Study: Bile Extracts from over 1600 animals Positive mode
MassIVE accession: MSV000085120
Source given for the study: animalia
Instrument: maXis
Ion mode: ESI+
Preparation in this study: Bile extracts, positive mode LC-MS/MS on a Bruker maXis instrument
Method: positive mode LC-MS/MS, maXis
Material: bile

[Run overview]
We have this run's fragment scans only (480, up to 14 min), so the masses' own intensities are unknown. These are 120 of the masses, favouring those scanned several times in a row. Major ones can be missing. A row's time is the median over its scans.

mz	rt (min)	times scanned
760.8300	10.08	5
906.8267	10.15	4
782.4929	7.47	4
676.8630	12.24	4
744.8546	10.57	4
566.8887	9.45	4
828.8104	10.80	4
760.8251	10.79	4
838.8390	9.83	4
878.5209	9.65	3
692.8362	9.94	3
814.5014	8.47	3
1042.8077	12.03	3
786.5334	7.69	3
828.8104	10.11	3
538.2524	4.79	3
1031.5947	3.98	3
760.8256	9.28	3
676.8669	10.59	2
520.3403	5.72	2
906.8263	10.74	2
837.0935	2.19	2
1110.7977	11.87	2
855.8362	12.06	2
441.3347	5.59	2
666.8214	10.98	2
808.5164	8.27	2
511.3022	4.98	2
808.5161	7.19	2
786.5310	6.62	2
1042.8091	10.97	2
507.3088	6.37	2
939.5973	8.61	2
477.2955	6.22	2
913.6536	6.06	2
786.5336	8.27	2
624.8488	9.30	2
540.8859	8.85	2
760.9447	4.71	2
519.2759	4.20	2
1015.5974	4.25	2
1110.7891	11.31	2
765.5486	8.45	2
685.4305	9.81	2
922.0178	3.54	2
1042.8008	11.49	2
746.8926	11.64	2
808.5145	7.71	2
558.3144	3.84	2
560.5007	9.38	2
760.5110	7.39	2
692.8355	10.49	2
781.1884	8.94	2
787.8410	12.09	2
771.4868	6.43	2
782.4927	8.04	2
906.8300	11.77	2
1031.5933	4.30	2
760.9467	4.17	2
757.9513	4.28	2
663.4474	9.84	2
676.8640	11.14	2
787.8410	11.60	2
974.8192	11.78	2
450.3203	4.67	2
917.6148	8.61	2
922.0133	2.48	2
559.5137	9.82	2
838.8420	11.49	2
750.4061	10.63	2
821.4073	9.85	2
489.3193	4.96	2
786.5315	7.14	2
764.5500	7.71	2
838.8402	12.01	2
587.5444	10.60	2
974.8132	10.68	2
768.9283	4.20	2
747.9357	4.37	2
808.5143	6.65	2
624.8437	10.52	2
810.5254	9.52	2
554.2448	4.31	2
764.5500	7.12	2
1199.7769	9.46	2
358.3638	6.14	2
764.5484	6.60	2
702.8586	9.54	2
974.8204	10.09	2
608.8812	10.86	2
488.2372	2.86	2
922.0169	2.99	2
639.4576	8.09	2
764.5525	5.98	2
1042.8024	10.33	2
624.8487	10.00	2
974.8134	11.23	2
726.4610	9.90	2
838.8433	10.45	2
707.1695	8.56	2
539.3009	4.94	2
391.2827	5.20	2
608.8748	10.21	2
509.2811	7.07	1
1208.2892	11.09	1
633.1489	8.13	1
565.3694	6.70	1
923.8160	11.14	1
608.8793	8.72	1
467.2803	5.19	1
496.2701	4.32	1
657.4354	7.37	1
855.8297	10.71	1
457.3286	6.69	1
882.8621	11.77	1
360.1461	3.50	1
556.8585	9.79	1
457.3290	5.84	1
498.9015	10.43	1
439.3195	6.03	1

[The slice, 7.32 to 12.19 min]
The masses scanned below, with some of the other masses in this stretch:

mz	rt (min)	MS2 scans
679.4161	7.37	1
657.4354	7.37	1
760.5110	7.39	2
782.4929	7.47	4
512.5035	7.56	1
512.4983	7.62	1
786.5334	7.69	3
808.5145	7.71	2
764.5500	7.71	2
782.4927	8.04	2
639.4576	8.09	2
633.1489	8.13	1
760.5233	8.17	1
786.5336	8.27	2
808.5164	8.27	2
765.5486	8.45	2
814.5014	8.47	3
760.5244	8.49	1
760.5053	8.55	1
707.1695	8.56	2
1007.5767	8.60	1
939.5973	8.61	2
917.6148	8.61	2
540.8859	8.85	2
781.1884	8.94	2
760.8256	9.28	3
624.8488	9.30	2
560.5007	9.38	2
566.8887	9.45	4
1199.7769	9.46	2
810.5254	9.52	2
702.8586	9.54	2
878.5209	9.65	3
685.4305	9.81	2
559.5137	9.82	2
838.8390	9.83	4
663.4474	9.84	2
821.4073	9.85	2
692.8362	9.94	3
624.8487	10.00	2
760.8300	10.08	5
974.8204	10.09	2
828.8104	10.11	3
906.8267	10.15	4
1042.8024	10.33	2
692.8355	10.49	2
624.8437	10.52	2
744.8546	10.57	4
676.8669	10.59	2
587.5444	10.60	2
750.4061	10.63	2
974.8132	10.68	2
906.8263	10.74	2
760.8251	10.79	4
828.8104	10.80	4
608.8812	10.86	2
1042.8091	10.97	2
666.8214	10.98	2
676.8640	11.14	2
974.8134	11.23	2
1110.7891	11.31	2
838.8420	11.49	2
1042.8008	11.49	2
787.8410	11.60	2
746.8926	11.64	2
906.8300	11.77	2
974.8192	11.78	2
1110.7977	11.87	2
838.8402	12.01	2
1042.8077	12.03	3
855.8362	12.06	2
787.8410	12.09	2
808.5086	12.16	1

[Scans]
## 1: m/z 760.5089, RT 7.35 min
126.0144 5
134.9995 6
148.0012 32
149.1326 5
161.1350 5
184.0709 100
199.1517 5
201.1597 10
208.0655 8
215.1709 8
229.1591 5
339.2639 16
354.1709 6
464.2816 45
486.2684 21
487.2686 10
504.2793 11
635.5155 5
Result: Best ion formula, uncertain: C40H75NO10P+.

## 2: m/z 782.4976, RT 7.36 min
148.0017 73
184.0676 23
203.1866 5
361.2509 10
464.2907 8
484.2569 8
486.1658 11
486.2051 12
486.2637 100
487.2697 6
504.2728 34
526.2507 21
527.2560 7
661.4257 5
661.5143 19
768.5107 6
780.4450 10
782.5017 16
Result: Best ion formula, uncertain: C40H74NNaO10P+. (p = 0.82). Likely class: Glycerophospholipids. This ion alone may not settle the call.
Peak formulas, by exact mass: 782.5017: C40H74NNaO10P+ (precursor) | 661.5143: C37H74O7P+ | 526.2507: C24H42NNaO8P+

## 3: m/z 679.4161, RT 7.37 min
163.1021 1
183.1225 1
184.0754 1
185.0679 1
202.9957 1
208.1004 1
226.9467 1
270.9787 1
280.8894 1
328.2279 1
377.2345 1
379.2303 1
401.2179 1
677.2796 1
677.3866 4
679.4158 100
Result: Best ion formula, uncertain: C39H60NaO8+. A better scan would help confirm this.

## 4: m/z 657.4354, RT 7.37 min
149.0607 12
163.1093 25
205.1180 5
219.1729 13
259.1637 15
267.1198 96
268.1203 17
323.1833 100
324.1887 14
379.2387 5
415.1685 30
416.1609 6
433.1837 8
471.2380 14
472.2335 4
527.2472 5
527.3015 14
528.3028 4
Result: Tentatively CC(C)(C)c1cc(CCC(=O)OCC(CO)(CO)COC(=O)CCc2cc(C(C)(C)C)c(O)c(C(C)(C)C)c2)cc(C(C)(C)C)c1O (C39H60O8, [M+H]+). (p = 0.63). Likely class: Benzene and substituted derivatives.
Candidates for C39H60O8 [M+H]+, with the chance of each: CC(C)(C)c1cc(CCC(=O)OCC(CO)(CO)COC(=O)CCc2cc(C(C)(C)C)c(O)c(C(C)(C)C)c2)cc(C(C)(C)C)c1O 63% | CC(C)(C)c1cc(CCC(=O)OCC(C)(COC(=O)CCc2cc(C(C)(C)C)c(O)c(C(C)(C)C)c2)C(O)O)cc(C(C)(C)C)c1O 7% | something else 30%
Peak formulas, by exact mass: 527.3015: C31H43O7+ | 471.2380: C27H35O7+ | 433.1837: C23H29O8+ | 323.1833: C18H27O5+ | 267.1198: C14H19O5+ | 219.1729: C15H23O+ | 149.0607: C9H9O2+

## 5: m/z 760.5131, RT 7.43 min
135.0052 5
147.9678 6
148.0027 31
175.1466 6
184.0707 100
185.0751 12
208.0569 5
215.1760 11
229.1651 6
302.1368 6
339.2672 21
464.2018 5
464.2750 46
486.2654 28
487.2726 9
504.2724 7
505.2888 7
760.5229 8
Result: Best ion formula, uncertain: C40H75NO10P+. A better scan would help confirm this.

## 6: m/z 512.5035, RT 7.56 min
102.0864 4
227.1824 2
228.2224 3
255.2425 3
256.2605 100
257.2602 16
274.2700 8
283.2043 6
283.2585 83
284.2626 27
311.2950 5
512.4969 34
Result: Ion formula C32H66NO3+; adduct and structure open. A better scan would help confirm this. Much of the strong signal is not assigned to this ion.

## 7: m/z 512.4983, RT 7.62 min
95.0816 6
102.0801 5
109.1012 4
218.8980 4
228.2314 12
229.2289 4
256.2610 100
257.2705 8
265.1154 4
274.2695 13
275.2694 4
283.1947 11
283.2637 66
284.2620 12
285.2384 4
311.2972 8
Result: Ion formula C32H66NO3+; adduct and structure open. A better scan would help confirm this. (p = 0.96).
Peak formulas, by exact mass: 283.2637: C18H35O2+ | 256.2610: C16H34NO+ | 228.2314: C14H30NO+

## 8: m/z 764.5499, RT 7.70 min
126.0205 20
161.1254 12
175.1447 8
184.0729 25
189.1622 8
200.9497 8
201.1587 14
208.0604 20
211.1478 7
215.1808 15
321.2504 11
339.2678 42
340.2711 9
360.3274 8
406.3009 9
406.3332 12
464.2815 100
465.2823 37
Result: Ion C44H78NO7S+, likely [M+H]+ of C44H77NO7S; structure open. (p = 0.76).
Candidates for C44H77NO7S [M+H]+, with the chance of each: CCCCCCCCC=CCCCCCCCC(=O)OC1CCC2(C)C(CCC3C2CC(O)C2(C)C(C(C)CCC(=O)NCCS(=O)(=O)O)CCC32)C1 44% | something else 56%
Peak formulas, by exact mass: 464.2815: C26H42NO4S+ | 406.3009: C21H44NO4S+ | 211.1478: C16H19+ | 208.0604: C10H10NO4+ | 189.1622: C14H21+ | 126.0205: C2H8NO3S+

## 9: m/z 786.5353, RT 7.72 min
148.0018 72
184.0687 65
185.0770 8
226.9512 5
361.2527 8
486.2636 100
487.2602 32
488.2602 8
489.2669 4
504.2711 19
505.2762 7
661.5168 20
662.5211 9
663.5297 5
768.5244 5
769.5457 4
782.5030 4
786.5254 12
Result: Elutes with scan 8, and the two masses fit one molecule, C44H77NO7S, as [M+H]+ there and [M+Na]+ here. So this ion is probably C44H77NNaO7S+.
Peak formulas, by exact mass: 786.5254: C44H77NNaO7S+ (precursor) | 768.5244: C44H75NNaO6S+ (loss of H2O) | 504.2711: C26H43NNaO5S+ | 486.2636: C26H41NNaO4S+ | 185.0770: C7H14NaO4+

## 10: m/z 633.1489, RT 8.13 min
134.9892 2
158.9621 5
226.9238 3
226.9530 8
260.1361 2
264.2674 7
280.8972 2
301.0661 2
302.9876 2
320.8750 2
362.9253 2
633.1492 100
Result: Reads as siloxane background ion. A better scan would help confirm this. (p = 0.93)

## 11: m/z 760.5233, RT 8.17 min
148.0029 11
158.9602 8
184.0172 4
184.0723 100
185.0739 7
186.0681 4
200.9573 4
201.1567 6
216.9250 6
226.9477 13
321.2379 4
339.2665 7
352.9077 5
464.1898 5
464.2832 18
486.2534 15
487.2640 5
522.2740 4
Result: ether phosphatidylcholine; PC O-36:8; C44H74NO7P; [M+H]+.
Peak formulas, by exact mass: 184.0723: C5H15NO4P+ | 184.0172: C7H7NO3P+

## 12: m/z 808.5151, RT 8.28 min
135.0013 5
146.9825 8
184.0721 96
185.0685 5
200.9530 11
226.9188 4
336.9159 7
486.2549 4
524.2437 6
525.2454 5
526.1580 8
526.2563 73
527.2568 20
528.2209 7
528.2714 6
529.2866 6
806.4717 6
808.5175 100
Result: Tentatively the lipid PC 36:7;O2 (C44H74NO10P, [M+H]+). A better scan would help confirm this. (p = 0.57).
Peak formulas, by exact mass: 808.5175: C44H75NO10P+ (precursor) | 528.2714: C26H43NO8P+ | 526.2563: C26H41NO8P+ | 184.0721: C5H15NO4P+ | 146.9825: C4H4O4P+

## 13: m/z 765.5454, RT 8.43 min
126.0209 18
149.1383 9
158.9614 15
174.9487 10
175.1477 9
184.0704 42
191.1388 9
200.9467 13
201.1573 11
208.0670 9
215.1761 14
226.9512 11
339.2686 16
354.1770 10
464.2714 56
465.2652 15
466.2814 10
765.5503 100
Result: Tentatively the lipid SM 38:6;O3 (C43H77N2O7P, [M+H]+). A better scan would help confirm this. (p = 0.68).
Peak formulas, by exact mass: 765.5503: C43H78N2O7P+ (precursor) | 215.1761: C11H23N2O2+ | 191.1388: C8H19N2O3+ | 175.1477: C13H19+

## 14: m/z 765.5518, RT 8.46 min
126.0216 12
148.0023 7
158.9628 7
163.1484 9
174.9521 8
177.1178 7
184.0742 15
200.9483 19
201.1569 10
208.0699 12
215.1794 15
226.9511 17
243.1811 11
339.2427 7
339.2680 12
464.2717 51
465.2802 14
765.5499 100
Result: Probably SM 38:6;O3, C43H77N2O7P, as [M+H]+. A better scan would help confirm this. (p = 0.76).
Peak formulas, by exact mass: 765.5499: C43H78N2O7P+ (precursor) | 215.1794: C16H23+ | 174.9521: C3N2O5P+ | 163.1484: C12H19+

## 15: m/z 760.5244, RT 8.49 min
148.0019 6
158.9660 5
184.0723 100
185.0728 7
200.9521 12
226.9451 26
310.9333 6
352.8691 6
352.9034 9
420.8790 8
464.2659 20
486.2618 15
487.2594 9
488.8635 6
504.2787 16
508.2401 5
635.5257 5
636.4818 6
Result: Level 3: PC O-36:8 | C44H74NO7P | [M+H]+.
Peak formulas, by exact mass: 508.2401: C26H39NO7P+ | 487.2594: C28H40O5P+ | 486.2618: C24H41NO7P+ | 184.0723: C5H15NO4P+

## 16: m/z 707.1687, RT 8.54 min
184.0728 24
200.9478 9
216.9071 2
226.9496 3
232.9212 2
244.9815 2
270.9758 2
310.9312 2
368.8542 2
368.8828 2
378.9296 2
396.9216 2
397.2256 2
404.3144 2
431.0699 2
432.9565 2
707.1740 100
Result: Reads as siloxane background ion. A better scan would help confirm this. (p = 0.93)

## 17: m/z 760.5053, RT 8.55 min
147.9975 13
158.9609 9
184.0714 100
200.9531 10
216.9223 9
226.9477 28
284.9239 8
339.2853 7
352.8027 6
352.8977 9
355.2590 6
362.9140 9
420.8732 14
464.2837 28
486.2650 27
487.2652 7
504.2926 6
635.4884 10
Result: Probably PS 34:2, C40H74NO10P, as [M+H]+. A better scan would help confirm this. (p = 0.78).
Peak formulas, by exact mass: 635.4884: C38H67O7+ | 504.2926: C21H47NO10P+ | 487.2652: C21H44O10P+ | 355.2590: C17H40O5P+ | 184.0714: C5H15NO4P+

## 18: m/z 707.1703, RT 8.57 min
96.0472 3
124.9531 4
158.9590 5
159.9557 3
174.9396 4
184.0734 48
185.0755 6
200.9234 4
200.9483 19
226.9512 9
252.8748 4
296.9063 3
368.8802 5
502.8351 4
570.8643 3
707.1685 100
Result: Reads as siloxane background ion. A better scan would help confirm this. (p = 0.93)

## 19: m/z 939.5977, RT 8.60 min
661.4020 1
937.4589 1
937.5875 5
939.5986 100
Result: Best ion formula, uncertain: C51H88O13P+. A better scan would help confirm this.

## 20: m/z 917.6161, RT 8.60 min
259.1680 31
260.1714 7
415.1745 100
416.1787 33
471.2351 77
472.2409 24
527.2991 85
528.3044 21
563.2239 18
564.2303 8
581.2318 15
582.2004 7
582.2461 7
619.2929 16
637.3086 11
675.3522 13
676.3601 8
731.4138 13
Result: [M+H]+ of C56H84O10, probably CC(C)(C)c1cc(CCC(=O)OCC(CO)(COC(=O)CCc2cc(C(C)(C)C)c(O)c(C(C)(C)C)c2)COC(=O)CCc2cc(C(C)(C)C)c(O)c(C(C)(C)C)c2)cc(C(C)(C)C)c1O. (p = 0.71).
Candidates for C56H84O10 [M+H]+, with the chance of each: CC(C)(C)c1cc(CCC(=O)OCC(CO)(COC(=O)CCc2cc(C(C)(C)C)c(O)c(C(C)(C)C)c2)COC(=O)CCc2cc(C(C)(C)C)c(O)c(C(C)(C)C)c2)cc(C(C)(C)C)c1O 71% | something else 29%
Peak formulas, by exact mass: 731.4138: C44H59O9+ | 675.3522: C40H51O9+ | 619.2929: C36H43O9+ | 581.2318: C32H37O10+ | 563.2239: C32H35O9+ | 527.2991: C31H43O7+ | 415.1745: C23H27O7+ | 259.1680: C17H23O2+

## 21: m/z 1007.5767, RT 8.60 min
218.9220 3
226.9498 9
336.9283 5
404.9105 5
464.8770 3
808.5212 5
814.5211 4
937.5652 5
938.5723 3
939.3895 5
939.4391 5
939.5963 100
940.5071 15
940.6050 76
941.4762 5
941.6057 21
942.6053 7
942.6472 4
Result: Best ion formula, uncertain: C52H89NaO15P+. This ion alone may not settle the call.

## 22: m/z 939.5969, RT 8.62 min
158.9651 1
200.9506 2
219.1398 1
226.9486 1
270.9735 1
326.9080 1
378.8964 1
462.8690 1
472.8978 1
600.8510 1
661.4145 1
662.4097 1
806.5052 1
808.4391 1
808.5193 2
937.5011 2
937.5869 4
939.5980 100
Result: Elutes with scan 20, and together they fit one molecule, C56H84O10, as [M+H]+ there and [M+Na]+ here. Without that clue: Best ion formula, uncertain: C51H88O13P+. A better scan would help confirm this.

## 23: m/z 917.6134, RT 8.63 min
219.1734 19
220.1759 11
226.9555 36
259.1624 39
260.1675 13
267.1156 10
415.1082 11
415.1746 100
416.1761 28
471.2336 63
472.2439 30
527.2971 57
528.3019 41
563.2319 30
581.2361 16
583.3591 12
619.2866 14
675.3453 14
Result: Best ion formula, uncertain: C56H85O10+. (p = 0.58).
Candidates for C56H84O10 [M+H]+, with the chance of each: CC(C)(C)c1cc(CCC(=O)OCC(CO)(COC(=O)CCc2cc(C(C)(C)C)c(O)c(C(C)(C)C)c2)COC(=O)CCc2cc(C(C)(C)C)c(O)c(C(C)(C)C)c2)cc(C(C)(C)C)c1O 41% | something else 59%
Peak formulas, by exact mass: 675.3453: C40H51O9+ | 619.2866: C36H43O9+ | 583.3591: C35H51O7+ | 581.2361: C32H37O10+ | 563.2319: C32H35O9+ | 527.2971: C31H43O7+ | 415.1746: C23H27O7+ | 267.1156: C21H15+ | 219.1734: C15H23O+

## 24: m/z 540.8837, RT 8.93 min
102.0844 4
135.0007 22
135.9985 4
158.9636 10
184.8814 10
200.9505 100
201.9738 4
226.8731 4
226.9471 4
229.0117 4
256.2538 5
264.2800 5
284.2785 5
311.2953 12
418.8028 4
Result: Reads as inorganic or metal-containing ion. A better scan would help confirm this. (p = 0.74)

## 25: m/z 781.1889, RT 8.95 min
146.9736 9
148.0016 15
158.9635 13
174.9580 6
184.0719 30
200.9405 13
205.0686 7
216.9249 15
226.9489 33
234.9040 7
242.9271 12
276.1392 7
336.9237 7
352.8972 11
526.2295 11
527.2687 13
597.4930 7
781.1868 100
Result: Reads as siloxane background ion. A better scan would help confirm this. (p = 0.93)

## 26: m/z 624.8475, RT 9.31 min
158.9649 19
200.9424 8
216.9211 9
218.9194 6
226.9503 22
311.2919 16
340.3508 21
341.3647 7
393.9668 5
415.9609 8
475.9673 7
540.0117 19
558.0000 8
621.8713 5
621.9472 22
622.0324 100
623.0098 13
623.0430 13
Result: Reads as inorganic or metal-containing ion. A better scan would help confirm this. (p = 0.78)

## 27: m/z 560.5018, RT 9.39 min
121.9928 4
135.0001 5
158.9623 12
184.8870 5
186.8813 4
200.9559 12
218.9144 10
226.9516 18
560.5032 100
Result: Reads as inorganic or metal-containing ion. A better scan would help confirm this. (p = 0.78)

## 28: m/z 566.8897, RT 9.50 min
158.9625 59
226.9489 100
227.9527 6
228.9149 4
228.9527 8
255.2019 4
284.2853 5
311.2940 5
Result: Reads as salt cluster ion. (p = 0.80)

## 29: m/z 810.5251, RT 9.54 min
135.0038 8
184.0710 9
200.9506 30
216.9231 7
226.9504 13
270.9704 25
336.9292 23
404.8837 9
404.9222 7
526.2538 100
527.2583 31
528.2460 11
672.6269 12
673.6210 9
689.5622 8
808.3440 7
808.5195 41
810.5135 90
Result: Best ion formula, uncertain: C46H78KNO6P+. This ion alone may not settle the call.

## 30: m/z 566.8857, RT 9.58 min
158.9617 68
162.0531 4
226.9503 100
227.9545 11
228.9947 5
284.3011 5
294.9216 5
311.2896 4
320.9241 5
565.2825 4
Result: Reads as salt cluster ion. (p = 0.80)

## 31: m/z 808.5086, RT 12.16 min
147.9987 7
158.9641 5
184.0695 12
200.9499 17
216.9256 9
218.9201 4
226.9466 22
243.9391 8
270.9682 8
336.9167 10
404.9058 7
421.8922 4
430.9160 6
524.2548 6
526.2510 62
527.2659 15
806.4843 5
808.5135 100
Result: Best ion formula, uncertain: C42H76NNaO10P+. This ion alone may not settle the call. (p = 0.59).
Peak formulas, by exact mass: 808.5135: C42H76NNaO10P+ (precursor) | 524.2548: C21H44NNaO10P+

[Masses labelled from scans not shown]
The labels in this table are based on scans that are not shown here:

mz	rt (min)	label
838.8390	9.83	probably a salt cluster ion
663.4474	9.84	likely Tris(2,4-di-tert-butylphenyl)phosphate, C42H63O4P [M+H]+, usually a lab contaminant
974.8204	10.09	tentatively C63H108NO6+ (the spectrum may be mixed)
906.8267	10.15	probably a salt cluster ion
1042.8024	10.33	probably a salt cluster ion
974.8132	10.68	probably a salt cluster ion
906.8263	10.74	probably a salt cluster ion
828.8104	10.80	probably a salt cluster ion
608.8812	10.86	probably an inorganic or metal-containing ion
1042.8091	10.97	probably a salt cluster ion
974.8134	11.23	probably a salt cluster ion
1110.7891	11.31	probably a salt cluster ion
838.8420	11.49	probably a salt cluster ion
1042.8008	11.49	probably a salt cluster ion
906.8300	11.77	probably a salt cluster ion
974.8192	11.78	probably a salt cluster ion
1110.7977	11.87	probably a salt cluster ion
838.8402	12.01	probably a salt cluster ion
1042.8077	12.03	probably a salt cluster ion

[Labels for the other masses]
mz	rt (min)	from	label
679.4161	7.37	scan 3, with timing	probably [M+Na]+ of the molecule that gives 657.4354 (C39H60O8), usually a lab contaminant
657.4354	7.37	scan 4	tentatively CC(C)(C)c1cc(CCC(=O)OCC(CO)(CO)COC(=O)CCc2cc(C(C)(C)C)c(O)c(C(C)(C)C)c2)cc(C(C)(C)C)c1O, C39H60O8 [M+H]+, usually a lab contaminant
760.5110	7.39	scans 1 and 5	tentatively C40H75NO10P+
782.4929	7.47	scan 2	tentatively C40H74NNaO10P+
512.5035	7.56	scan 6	probably C32H66NO3+ (the spectrum may be mixed)
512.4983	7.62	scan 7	probably C32H66NO3+
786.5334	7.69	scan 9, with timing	probably [M+Na]+ of the molecule that gives 764.5500 (C44H77NO7S)
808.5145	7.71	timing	probably [M+2Na-H]+ of the molecule that gives 764.5500 (C44H77NO7S)
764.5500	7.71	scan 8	probably C44H77NO7S [M+H]+
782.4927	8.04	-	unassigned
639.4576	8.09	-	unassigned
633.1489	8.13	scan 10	probably a siloxane background ion
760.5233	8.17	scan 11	PC O-36:8, C44H74NO7P [M+H]+
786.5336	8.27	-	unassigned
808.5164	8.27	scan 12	tentatively PC 36:7;O2, C44H74NO10P [M+H]+
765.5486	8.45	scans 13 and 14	likely SM 38:6;O3, C43H77N2O7P [M+H]+
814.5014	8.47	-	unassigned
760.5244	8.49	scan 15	PC O-36:8, C44H74NO7P [M+H]+
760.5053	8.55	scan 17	likely PS 34:2, C40H74NO10P [M+H]+
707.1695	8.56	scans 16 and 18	probably a siloxane background ion
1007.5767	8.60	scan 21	tentatively C52H89NaO15P+
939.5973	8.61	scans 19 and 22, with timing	tentatively C51H88O13P+, though it may just be [M+Na]+ of the molecule that gives 917.6148 (C56H84O10), usually a lab contaminant
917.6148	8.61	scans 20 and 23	likely CC(C)(C)c1cc(CCC(=O)OCC(CO)(COC(=O)CCc2cc(C(C)(C)C)c(O)c(C(C)(C)C)c2)COC(=O)CCc2cc(C(C)(C)C)c(O)c(C(C)(C)C)c2)cc(C(C)(C)C)c1O, C56H84O10 [M+H]+, usually a lab contaminant
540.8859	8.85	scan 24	probably an inorganic or metal-containing ion
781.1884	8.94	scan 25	probably a siloxane background ion
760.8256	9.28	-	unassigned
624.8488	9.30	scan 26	probably an inorganic or metal-containing ion
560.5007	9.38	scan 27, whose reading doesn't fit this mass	unassigned
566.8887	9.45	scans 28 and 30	probably a salt cluster ion
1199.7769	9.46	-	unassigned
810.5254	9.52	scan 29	tentatively C46H78KNO6P+
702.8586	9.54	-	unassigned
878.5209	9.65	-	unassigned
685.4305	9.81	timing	probably [M+Na]+ of the molecule that gives 663.4474 (likely Tris(2,4-di-tert-butylphenyl)phosphate), usually a lab contaminant
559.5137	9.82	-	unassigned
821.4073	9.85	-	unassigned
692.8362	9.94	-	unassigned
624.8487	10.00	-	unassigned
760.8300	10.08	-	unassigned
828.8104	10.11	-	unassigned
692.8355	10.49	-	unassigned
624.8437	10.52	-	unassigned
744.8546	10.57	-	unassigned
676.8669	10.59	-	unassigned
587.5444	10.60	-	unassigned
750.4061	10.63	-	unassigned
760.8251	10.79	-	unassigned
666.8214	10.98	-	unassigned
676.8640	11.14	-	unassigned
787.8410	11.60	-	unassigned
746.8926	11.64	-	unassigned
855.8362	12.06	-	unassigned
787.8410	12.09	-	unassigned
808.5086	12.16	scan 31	tentatively C42H76NNaO10P+

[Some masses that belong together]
- At 7.37 min, 2 masses probably come from one molecule, tentatively CC(C)(C)c1cc(CCC(=O)OCC(CO)(CO)COC(=O)CCc2cc(C(C)(C)C)c(O)c(C(C)(C)C)c2)cc(C(C)(C)C)c1O (C39H60O8), usually a lab contaminant: 657.4354 [M+H]+ and 679.4161 [M+Na]+.
- At 7.71 min, 3 masses probably come from one molecule, C44H77NO7S: 764.5500 [M+H]+, 786.5334 [M+Na]+ and 808.5145 [M+2Na-H]+.
- At 9.84 min, 2 masses probably come from one molecule, likely Tris(2,4-di-tert-butylphenyl)phosphate (C42H63O4P), usually a lab contaminant: 663.4474 [M+H]+ and 685.4305 [M+Na]+.